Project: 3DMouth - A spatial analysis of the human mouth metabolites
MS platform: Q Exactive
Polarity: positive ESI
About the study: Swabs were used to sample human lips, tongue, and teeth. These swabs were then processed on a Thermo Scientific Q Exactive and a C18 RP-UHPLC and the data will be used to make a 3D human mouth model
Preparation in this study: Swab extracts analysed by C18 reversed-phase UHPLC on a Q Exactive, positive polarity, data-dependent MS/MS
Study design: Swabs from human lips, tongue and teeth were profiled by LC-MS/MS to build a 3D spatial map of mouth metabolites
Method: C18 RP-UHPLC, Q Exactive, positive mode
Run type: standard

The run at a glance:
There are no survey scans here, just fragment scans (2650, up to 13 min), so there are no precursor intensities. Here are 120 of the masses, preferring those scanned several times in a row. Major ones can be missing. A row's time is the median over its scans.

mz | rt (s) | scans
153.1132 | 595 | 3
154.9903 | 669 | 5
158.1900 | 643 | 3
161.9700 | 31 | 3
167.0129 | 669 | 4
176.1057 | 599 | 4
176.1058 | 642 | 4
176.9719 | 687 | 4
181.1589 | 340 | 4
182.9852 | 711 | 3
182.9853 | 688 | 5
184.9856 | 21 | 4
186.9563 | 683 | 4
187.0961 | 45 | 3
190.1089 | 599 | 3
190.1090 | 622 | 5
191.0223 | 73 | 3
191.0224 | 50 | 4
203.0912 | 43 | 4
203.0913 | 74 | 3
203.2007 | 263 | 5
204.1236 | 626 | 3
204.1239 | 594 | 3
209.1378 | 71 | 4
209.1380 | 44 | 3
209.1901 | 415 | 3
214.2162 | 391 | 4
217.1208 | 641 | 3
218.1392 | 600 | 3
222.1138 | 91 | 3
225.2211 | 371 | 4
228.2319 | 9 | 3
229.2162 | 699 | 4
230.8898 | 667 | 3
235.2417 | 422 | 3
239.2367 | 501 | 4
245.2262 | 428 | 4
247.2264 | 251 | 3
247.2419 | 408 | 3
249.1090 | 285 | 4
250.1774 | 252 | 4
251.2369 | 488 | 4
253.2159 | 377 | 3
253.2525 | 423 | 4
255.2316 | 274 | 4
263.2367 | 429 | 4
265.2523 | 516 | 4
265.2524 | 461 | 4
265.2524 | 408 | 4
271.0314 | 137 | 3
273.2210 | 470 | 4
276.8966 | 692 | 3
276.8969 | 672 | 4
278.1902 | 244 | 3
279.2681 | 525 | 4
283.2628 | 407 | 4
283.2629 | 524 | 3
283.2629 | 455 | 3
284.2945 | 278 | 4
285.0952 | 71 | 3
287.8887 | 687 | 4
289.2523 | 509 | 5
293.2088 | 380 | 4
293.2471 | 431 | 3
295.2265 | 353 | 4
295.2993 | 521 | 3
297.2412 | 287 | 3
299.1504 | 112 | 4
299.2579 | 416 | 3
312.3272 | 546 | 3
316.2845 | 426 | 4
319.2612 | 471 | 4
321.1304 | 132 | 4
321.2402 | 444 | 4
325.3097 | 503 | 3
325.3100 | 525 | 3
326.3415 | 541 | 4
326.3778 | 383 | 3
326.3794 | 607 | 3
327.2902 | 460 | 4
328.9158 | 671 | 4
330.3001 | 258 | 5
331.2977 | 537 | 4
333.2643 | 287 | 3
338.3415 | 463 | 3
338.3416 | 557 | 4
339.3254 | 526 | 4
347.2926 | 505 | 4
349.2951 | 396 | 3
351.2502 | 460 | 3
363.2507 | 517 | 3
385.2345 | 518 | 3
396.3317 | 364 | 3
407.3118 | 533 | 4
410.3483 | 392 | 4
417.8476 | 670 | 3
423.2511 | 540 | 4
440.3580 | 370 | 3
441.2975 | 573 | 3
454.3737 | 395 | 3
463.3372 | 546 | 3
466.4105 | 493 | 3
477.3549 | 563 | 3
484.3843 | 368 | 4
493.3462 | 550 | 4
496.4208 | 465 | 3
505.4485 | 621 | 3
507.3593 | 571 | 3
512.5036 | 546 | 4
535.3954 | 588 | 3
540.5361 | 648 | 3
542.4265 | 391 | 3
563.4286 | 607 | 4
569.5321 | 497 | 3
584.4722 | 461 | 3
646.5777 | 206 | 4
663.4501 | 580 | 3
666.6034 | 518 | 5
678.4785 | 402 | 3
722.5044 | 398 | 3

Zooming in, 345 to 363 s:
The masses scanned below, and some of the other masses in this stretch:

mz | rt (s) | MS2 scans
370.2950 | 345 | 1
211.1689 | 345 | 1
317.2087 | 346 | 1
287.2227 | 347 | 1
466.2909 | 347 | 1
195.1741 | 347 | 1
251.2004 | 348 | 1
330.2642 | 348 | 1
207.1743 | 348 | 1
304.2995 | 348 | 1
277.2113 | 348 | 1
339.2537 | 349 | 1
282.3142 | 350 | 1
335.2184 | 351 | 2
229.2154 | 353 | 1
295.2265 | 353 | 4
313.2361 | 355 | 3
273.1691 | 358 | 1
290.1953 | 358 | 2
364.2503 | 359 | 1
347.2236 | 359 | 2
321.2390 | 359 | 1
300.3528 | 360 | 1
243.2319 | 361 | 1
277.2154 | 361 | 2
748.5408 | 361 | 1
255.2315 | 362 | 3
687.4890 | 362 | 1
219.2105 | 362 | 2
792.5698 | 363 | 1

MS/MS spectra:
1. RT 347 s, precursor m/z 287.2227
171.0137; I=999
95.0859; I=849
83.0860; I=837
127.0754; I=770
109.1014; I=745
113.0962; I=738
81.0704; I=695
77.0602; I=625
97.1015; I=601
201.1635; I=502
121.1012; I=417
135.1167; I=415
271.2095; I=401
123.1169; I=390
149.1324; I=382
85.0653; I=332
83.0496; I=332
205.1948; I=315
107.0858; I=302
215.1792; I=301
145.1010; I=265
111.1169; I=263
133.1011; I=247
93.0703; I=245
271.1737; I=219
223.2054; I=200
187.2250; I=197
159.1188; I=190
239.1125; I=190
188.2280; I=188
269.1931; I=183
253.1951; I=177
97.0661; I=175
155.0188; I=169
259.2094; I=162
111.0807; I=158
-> By mass alone: 127.0754 C7H11O2+, 113.0962 C7H13O+, 111.1169 C8H15+, 111.0807 C7H11O+, 109.1014 C8H13+, 97.1015 C7H13+, 95.0859 C7H11+, 85.0653 C5H9O+, 83.0860 C6H11+, 83.0496 C5H7O+, 81.0704 C6H9+, 77.0602 C3H9O2+.

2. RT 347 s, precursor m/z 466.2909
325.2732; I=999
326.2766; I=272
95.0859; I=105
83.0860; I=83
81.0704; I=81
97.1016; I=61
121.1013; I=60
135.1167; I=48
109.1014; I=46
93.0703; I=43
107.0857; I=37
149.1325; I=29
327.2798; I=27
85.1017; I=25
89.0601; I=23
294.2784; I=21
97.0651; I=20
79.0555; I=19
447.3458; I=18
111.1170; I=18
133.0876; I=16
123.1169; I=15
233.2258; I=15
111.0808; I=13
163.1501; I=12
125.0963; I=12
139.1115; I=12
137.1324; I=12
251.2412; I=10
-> Level 3: LPE 17:1 | C22H44NO7P | [M+H]+. Double-bond position and branching are not determined.
Assigned peaks:
  325.2732 C20H37O3+
  135.1167 C10H15+
  121.1013 C9H13+
  109.1014 C8H13+
  97.1016 C7H13+
  95.0859 C7H11+
  93.0703 C7H9+
  83.0860 C6H11+
  81.0704 C6H9+

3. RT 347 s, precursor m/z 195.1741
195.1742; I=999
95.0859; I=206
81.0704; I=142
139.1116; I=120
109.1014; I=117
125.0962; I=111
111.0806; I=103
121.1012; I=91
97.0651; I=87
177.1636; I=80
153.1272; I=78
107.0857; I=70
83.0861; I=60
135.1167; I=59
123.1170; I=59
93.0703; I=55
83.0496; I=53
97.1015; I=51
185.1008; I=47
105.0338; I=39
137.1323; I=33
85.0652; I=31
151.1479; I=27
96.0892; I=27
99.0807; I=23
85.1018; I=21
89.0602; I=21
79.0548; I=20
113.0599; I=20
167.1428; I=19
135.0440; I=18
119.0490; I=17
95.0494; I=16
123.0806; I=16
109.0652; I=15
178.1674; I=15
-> Likely formula C13H22O ([M+H]+, ion C13H23O+).
Assigned peaks:
  195.1742 C13H23O+ (precursor)
  177.1636 C13H21+
  167.1428 C11H19O+
  153.1272 C10H17O+
  151.1479 C11H19+
  139.1116 C9H15O+
  137.1323 C10H17+
  135.1167 C10H15+
  125.0962 C8H13O+
  123.0806 C8H11O+
  121.1012 C9H13+
  111.0806 C7H11O+
  109.1014 C8H13+
  109.0652 C7H9O+
  107.0857 C8H11+
  99.0807 C6H11O+
  97.1015 C7H13+
  97.0651 C6H9O+
  95.0859 C7H11+
  95.0494 C6H7O+
  93.0703 C7H9+
  85.1018 C6H13+
  85.0652 C5H9O+
  83.0861 C6H11+
  83.0496 C5H7O+
  81.0704 C6H9+
  79.0548 C6H7+

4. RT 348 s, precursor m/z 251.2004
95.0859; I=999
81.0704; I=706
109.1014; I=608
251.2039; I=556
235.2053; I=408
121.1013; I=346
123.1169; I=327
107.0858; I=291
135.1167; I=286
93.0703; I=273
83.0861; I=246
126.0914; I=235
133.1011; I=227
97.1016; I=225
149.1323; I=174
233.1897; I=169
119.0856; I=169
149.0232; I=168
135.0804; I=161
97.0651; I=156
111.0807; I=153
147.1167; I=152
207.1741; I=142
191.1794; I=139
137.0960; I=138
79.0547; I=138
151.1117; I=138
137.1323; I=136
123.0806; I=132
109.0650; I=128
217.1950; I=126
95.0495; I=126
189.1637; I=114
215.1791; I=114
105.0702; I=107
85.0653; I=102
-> Neutral losses: H2O to 233.1897, 2 H2O to 215.1791, C2H4O2 to 191.1794. By mass alone: 151.1117 C10H15O+, 149.1323 C11H17+, 147.1167 C11H15+, 137.1323 C10H17+, 135.1167 C10H15+, 135.0804 C9H11O+, 133.1011 C10H13+, 123.0806 C8H11O+, 121.1013 C9H13+, 119.0856 C9H11+, 111.0807 C7H11O+, 109.1014 C8H13+, 109.0650 C7H9O+, 107.0858 C8H11+, 105.0702 C8H9+, 97.1016 C7H13+, 97.0651 C6H9O+, 95.0859 C7H11+, 95.0495 C6H7O+, 93.0703 C7H9+, 85.0653 C5H9O+, 83.0861 C6H11+, 81.0704 C6H9+, 79.0547 C6H7+.

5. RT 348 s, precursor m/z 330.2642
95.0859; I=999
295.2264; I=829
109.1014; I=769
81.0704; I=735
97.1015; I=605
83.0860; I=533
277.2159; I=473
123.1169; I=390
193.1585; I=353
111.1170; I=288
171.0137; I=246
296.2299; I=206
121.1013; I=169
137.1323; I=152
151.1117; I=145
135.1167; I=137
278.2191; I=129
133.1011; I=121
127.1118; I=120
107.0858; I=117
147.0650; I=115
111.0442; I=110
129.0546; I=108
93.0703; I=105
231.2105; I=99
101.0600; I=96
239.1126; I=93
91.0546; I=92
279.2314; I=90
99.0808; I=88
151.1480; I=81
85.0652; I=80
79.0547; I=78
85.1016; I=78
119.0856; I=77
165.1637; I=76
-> Likely formula C18H32O4 ([M+NH4]+, ion C18H36NO4+).
Assigned peaks:
  295.2264 C18H31O3+
  277.2159 C18H29O2+
  231.2105 C17H27+
  165.1637 C12H21+
  151.1480 C11H19+
  151.1117 C10H15O+
  147.0650 C6H11O4+
  137.1323 C10H17+
  135.1167 C10H15+
  133.1011 C10H13+
  129.0546 C6H9O3+
  127.1118 C8H15O+
  121.1013 C9H13+
  119.0856 C9H11+
  111.1170 C8H15+
  111.0442 C6H7O2+
  109.1014 C8H13+
  107.0858 C8H11+
  101.0600 C5H9O2+
  99.0808 C6H11O+
  97.1015 C7H13+
  95.0859 C7H11+
  93.0703 C7H9+
  91.0546 C7H7+
  85.1016 C6H13+
  85.0652 C5H9O+
  83.0860 C6H11+
  81.0704 C6H9+
  79.0547 C6H7+

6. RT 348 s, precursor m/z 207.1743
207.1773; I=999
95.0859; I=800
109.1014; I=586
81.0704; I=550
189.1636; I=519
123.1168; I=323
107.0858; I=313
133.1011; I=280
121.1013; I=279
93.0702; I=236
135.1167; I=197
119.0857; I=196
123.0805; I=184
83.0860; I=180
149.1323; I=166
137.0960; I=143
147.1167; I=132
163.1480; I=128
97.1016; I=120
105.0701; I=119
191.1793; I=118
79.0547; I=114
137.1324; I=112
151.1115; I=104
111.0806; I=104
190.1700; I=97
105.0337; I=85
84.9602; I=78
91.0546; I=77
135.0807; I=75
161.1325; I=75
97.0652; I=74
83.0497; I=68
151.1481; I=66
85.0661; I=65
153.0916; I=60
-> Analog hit: 2-Methyl-6-methylidene-9-propan-2-yl-11-oxatricyclo[6.2.1.01,5]undecan-8-ol | C=C1CC2(O)OC3(CC2C(C)C)C(C)CCC13 | [M+H-H2O]+ | delta -12.0000 | -C. 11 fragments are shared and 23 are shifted. Ion formula C14H23O+. The formula is firmer than the structure.
Assigned peaks:
  189.1636 C14H21+
  163.1480 C12H19+
  161.1325 C12H17+
  151.1115 C10H15O+
  149.1323 C11H17+
  147.1167 C11H15+
  137.1324 C10H17+
  137.0960 C9H13O+
  135.1167 C10H15+
  135.0807 C9H11O+
  133.1011 C10H13+
  123.0805 C8H11O+
  121.1013 C9H13+
  119.0857 C9H11+
  111.0806 C7H11O+
  109.1014 C8H13+
  107.0858 C8H11+
  105.0701 C8H9+
  97.1016 C7H13+
  97.0652 C6H9O+
  95.0859 C7H11+
  93.0702 C7H9+
  91.0546 C7H7+
  83.0860 C6H11+
  83.0497 C5H7O+
  81.0704 C6H9+
  79.0547 C6H7+

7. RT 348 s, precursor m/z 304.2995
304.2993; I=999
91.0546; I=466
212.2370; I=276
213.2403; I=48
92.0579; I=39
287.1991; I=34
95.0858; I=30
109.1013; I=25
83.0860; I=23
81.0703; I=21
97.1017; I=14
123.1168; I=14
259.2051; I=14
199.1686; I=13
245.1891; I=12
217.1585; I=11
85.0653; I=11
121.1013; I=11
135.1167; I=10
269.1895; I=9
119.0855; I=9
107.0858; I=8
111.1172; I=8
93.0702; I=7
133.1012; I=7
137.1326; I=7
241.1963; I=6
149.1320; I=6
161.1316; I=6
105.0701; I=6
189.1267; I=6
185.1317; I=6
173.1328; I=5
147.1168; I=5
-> Benzododecinium, CCCCCCCCCCCC[N+](C)(C)Cc1ccccc1 or a close isomer (C21H38N, [M]+). Class: Benzene and substituted derivatives.
Assigned peaks:
  304.2993 C21H38N+ (precursor)
  212.2370 C14H30N+
  109.1013 C8H13+
  95.0858 C7H11+
  91.0546 C7H7+
  83.0860 C6H11+
  81.0703 C6H9+

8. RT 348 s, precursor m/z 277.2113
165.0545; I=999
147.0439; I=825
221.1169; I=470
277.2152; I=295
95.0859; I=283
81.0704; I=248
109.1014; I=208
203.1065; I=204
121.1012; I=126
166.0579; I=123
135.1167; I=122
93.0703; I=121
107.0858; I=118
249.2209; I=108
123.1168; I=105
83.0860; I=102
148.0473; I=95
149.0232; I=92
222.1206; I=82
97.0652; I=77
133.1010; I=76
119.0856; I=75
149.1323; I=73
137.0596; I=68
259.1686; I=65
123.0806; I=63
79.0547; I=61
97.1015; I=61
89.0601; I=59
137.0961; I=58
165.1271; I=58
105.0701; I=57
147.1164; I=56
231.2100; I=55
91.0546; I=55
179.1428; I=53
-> By mass alone: 97.1015 C7H13+, 89.0601 C4H9O2+, 83.0860 C6H11+.

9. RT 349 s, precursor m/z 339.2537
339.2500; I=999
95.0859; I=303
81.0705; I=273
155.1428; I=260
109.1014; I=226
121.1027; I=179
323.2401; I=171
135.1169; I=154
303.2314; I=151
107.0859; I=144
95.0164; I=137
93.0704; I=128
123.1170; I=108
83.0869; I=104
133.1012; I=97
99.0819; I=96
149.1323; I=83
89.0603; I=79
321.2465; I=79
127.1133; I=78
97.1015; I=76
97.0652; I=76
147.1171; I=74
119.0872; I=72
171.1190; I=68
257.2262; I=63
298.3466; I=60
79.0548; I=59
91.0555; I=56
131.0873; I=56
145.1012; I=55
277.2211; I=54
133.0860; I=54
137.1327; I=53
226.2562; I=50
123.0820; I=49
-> Tentative formulas, best first: C20H35O4+, score 0.83. If right, neutral C20H34O4, [M+H]+. Assuming C20H35O4+: assigned ions: 303.2314 C20H31O2+, 257.2262 C19H29+, 155.1428 C10H19O+, 149.1323 C11H17+, 147.1171 C11H15+, 145.1012 C11H13+, 137.1327 C10H17+, 135.1169 C10H15+, 133.1012 C10H13+, 109.1014 C8H13+, 107.0859 C8H11+, 97.1015 C7H13+, 97.0652 C6H9O+, 95.0859 C7H11+, 93.0704 C7H9+, 81.0705 C6H9+, 79.0548 C6H7+. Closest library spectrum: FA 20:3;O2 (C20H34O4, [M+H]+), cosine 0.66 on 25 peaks; too weak to name it.

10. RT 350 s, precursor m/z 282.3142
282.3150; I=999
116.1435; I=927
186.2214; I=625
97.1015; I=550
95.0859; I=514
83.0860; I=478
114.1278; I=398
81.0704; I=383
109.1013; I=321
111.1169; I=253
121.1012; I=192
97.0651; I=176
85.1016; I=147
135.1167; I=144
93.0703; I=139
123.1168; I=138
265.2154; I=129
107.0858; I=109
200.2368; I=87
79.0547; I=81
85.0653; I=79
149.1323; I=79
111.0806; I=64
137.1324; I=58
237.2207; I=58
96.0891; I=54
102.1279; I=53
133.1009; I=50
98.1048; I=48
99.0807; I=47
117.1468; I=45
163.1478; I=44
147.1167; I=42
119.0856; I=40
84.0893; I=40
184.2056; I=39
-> By mass alone: 116.1435 C7H18N+, 114.1278 C7H16N+, 111.1169 C8H15+, 102.1279 C6H16N+, 97.1015 C7H13+, 85.1016 C6H13+, 83.0860 C6H11+, 81.0704 C6H9+, 79.0547 C6H7+. Tentative formulas, best first: C19H40N+, score 0.41.

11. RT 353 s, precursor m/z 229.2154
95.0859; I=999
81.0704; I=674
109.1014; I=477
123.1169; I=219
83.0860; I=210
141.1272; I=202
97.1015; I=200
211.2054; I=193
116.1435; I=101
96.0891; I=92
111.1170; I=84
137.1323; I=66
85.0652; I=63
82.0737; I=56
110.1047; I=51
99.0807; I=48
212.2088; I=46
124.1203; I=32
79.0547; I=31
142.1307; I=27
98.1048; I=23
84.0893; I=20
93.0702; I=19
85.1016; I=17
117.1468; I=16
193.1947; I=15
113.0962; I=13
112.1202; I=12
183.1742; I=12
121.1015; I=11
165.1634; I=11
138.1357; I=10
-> Likely formula C14H28O2 ([M+H]+, ion C14H29O2+).
Assigned peaks:
  211.2054 C14H27O+
  141.1272 C9H17O+
  111.1170 C8H15+
  109.1014 C8H13+
  99.0807 C6H11O+
  97.1015 C7H13+
  95.0859 C7H11+
  85.0652 C5H9O+
  83.0860 C6H11+
  81.0704 C6H9+

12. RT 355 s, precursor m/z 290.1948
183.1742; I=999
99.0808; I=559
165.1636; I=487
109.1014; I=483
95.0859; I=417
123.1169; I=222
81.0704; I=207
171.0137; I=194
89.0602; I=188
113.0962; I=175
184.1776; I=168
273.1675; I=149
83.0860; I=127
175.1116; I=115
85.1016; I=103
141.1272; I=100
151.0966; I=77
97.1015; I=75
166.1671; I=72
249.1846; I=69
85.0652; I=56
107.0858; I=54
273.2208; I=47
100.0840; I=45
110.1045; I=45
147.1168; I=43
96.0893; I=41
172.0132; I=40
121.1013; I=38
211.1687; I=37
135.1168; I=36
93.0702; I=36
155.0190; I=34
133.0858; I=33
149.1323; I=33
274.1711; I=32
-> Likely formula C14H24O5 ([M+NH4]+, ion C14H28NO5+).
Assigned peaks:
  183.1742 C12H23O+
  175.1116 C12H15O+
  165.1636 C12H21+
  151.0966 C6H15O4+
  147.1168 C11H15+
  141.1272 C9H17O+
  113.0962 C7H13O+
  109.1014 C8H13+
  107.0858 C8H11+
  99.0808 C6H11O+
  97.1015 C7H13+
  95.0859 C7H11+
  89.0602 C4H9O2+
  85.1016 C6H13+
  85.0652 C5H9O+
  83.0860 C6H11+
  81.0704 C6H9+

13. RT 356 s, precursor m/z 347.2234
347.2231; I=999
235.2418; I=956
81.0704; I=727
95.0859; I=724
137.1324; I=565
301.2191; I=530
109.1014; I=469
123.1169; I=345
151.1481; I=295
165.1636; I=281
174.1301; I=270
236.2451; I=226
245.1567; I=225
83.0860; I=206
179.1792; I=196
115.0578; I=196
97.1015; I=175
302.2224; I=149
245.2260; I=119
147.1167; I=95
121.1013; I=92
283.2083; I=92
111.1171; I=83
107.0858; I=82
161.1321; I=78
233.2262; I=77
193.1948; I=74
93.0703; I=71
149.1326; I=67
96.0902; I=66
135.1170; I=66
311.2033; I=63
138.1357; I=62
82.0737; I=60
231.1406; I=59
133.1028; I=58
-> Best ion formula, uncertain: C21H31O4+.
Assigned peaks:
  347.2231 C21H31O4+ (precursor)
  245.2260 C18H29+
  233.2262 C17H29+
  193.1948 C14H25+
  179.1792 C13H23+
  165.1636 C12H21+
  161.1321 C12H17+
  151.1481 C11H19+
  149.1326 C11H17+
  147.1167 C11H15+
  137.1324 C10H17+
  135.1170 C10H15+
  121.1013 C9H13+
  111.1171 C8H15+
  109.1014 C8H13+
  107.0858 C8H11+
  97.1015 C7H13+
  95.0859 C7H11+
  93.0703 C7H9+
  83.0860 C6H11+
  81.0704 C6H9+

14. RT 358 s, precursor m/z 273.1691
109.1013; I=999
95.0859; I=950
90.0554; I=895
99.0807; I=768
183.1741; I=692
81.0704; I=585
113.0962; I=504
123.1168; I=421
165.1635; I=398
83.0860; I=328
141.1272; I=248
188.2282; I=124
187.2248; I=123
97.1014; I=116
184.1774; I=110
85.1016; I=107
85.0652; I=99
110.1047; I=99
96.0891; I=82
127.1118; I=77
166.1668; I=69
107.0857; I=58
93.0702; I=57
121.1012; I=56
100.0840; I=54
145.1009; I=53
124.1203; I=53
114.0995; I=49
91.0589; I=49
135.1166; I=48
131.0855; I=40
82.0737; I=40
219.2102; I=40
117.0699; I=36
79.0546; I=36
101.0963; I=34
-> Elutes with scan 12, and together they fit one molecule, C14H24O5, as [M+NH4]+ there and [M+H]+ here. That would make the ion C14H25O5+.
Assigned peaks:
  183.1741 C12H23O+
  165.1635 C12H21+
  145.1009 C11H13+
  141.1272 C9H17O+
  135.1166 C10H15+
  131.0855 C10H11+
  127.1118 C8H15O+
  121.1012 C9H13+
  113.0962 C7H13O+
  109.1013 C8H13+
  107.0857 C8H11+
  99.0807 C6H11O+
  97.1014 C7H13+
  95.0859 C7H11+
  93.0702 C7H9+
  85.1016 C6H13+
  85.0652 C5H9O+
  83.0860 C6H11+
  81.0704 C6H9+

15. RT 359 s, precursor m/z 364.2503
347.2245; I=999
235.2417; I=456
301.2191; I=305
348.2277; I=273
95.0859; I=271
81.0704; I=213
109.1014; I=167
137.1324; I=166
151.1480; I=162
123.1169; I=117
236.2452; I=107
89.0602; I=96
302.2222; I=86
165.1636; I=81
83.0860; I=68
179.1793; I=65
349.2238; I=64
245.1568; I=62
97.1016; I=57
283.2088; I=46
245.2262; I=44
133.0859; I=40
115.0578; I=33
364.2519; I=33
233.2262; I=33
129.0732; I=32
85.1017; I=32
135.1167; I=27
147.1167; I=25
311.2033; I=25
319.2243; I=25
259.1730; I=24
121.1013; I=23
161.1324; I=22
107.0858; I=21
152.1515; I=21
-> Likely formula C18H34O4S ([M+NH4]+, ion C18H38NO4S+).
Assigned peaks:
  364.2519 C18H38NO4S+ (precursor)
  347.2245 C18H35O4S+
  301.2191 C17H33O2S+
  283.2088 C17H31OS+
  245.1568 C13H25O2S+
  235.2417 C17H31+
  179.1793 C13H23+
  165.1636 C12H21+
  151.1480 C11H19+
  137.1324 C10H17+
  109.1014 C8H13+
  97.1016 C7H13+
  95.0859 C7H11+
  83.0860 C6H11+
  81.0704 C6H9+

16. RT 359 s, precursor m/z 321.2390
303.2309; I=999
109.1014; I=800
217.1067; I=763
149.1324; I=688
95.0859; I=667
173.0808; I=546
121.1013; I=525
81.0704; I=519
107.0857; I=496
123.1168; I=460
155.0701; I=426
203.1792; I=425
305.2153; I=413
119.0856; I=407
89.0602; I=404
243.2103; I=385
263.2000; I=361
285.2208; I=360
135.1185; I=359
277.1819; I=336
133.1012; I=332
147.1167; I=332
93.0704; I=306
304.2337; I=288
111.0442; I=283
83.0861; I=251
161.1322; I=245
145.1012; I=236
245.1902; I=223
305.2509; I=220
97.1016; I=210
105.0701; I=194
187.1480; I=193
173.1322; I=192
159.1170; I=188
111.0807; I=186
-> By mass alone: 121.1013 C9H13+, 119.0856 C9H11+, 111.0807 C7H11O+, 111.0442 C6H7O2+, 109.1014 C8H13+, 107.0857 C8H11+, 105.0701 C8H9+, 97.1016 C7H13+, 95.0859 C7H11+, 93.0704 C7H9+, 89.0602 C4H9O2+, 83.0861 C6H11+, 81.0704 C6H9+. Often a marker: 89.0602 (polyethylene glycol unit); isomers are possible.

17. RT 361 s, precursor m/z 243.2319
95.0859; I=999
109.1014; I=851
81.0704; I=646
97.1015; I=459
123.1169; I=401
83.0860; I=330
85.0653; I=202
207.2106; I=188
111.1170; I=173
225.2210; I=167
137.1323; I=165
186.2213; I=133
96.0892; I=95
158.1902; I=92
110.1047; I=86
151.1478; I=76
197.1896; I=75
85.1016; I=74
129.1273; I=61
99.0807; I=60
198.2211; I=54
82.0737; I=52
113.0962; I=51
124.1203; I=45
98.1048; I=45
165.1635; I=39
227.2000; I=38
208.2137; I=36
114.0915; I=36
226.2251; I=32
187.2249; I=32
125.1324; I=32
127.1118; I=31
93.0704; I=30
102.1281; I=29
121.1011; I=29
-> Likely formula C15H30O2 ([M+H]+, ion C15H31O2+).
Assigned peaks:
  225.2210 C15H29O+
  207.2106 C15H27+
  197.1896 C13H25O+
  129.1273 C8H17O+
  113.0962 C7H13O+
  111.1170 C8H15+
  109.1014 C8H13+
  99.0807 C6H11O+
  97.1015 C7H13+
  95.0859 C7H11+
  85.1016 C6H13+
  85.0653 C5H9O+
  83.0860 C6H11+
  81.0704 C6H9+

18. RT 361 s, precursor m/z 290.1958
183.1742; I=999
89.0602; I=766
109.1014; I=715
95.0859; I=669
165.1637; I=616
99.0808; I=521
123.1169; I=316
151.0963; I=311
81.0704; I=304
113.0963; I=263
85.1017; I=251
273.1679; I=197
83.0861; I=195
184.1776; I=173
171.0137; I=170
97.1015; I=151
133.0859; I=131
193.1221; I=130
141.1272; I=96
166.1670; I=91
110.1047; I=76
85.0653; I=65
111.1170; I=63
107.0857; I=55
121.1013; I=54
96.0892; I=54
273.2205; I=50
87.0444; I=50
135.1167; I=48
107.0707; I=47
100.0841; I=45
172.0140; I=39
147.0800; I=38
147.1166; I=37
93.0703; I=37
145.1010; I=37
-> The ion is C14H28NO5+.
Assigned peaks:
  193.1221 C12H17O2+
  183.1742 C12H23O+
  165.1637 C12H21+
  151.0963 C6H15O4+
  141.1272 C9H17O+
  135.1167 C10H15+
  133.0859 C6H13O3+
  121.1013 C9H13+
  113.0963 C7H13O+
  111.1170 C8H15+
  109.1014 C8H13+
  107.0857 C8H11+
  107.0707 C4H11O3+
  99.0808 C6H11O+
  97.1015 C7H13+
  95.0859 C7H11+
  89.0602 C4H9O2+
  87.0444 C4H7O2+
  85.1017 C6H13+
  85.0653 C5H9O+
  83.0861 C6H11+
  81.0704 C6H9+

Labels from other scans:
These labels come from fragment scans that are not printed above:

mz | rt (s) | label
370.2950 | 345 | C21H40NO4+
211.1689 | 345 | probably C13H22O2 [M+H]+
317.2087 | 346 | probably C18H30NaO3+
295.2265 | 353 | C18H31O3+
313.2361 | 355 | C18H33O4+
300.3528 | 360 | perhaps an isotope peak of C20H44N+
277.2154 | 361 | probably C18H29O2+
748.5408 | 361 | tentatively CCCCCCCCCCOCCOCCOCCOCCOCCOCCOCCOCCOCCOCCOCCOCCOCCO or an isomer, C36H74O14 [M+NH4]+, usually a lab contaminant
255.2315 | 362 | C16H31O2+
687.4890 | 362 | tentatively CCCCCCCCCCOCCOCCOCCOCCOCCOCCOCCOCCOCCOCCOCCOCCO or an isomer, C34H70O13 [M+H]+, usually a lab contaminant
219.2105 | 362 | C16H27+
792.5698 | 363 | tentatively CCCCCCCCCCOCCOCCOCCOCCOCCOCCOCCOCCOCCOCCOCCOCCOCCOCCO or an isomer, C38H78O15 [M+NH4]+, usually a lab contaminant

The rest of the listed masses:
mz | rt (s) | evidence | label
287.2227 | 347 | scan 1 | no label
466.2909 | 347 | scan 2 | LPE 17:1, C22H44NO7P [M+H]+
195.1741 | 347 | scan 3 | probably C13H22O [M+H]+
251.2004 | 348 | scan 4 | no label
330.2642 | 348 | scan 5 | probably C18H32O4 [M+NH4]+
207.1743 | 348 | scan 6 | C14H23O+
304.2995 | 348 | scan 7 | Benzododecinium or an isomer, C21H38N [M]+, usually a lab contaminant
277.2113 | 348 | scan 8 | no label
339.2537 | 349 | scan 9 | no label
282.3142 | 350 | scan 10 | no label
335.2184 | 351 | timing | probably [M+Na]+ of the molecule that gives 330.2642 (C18H32O4)
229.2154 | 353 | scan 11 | probably C14H28O2 [M+H]+
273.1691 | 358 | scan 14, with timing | probably [M+H]+ of the molecule that gives 290.1953 (C14H24O5)
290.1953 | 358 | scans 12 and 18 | probably C14H24O5 [M+NH4]+
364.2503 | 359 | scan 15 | probably C18H34O4S [M+NH4]+
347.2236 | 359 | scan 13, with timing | tentatively C21H31O4+, though it may just be [M+H]+ of the molecule that gives 364.2503 (C18H34O4S)
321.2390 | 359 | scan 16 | no label
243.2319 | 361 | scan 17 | probably C15H30O2 [M+H]+

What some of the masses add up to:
- At 348 s, 2 masses probably come from one molecule, C18H32O4: 330.2642 [M+NH4]+ and 335.2184 [M+Na]+.
- At 358 s, 2 masses probably come from one molecule, C14H24O5: 290.1953 [M+NH4]+ and 273.1691 [M+H]+.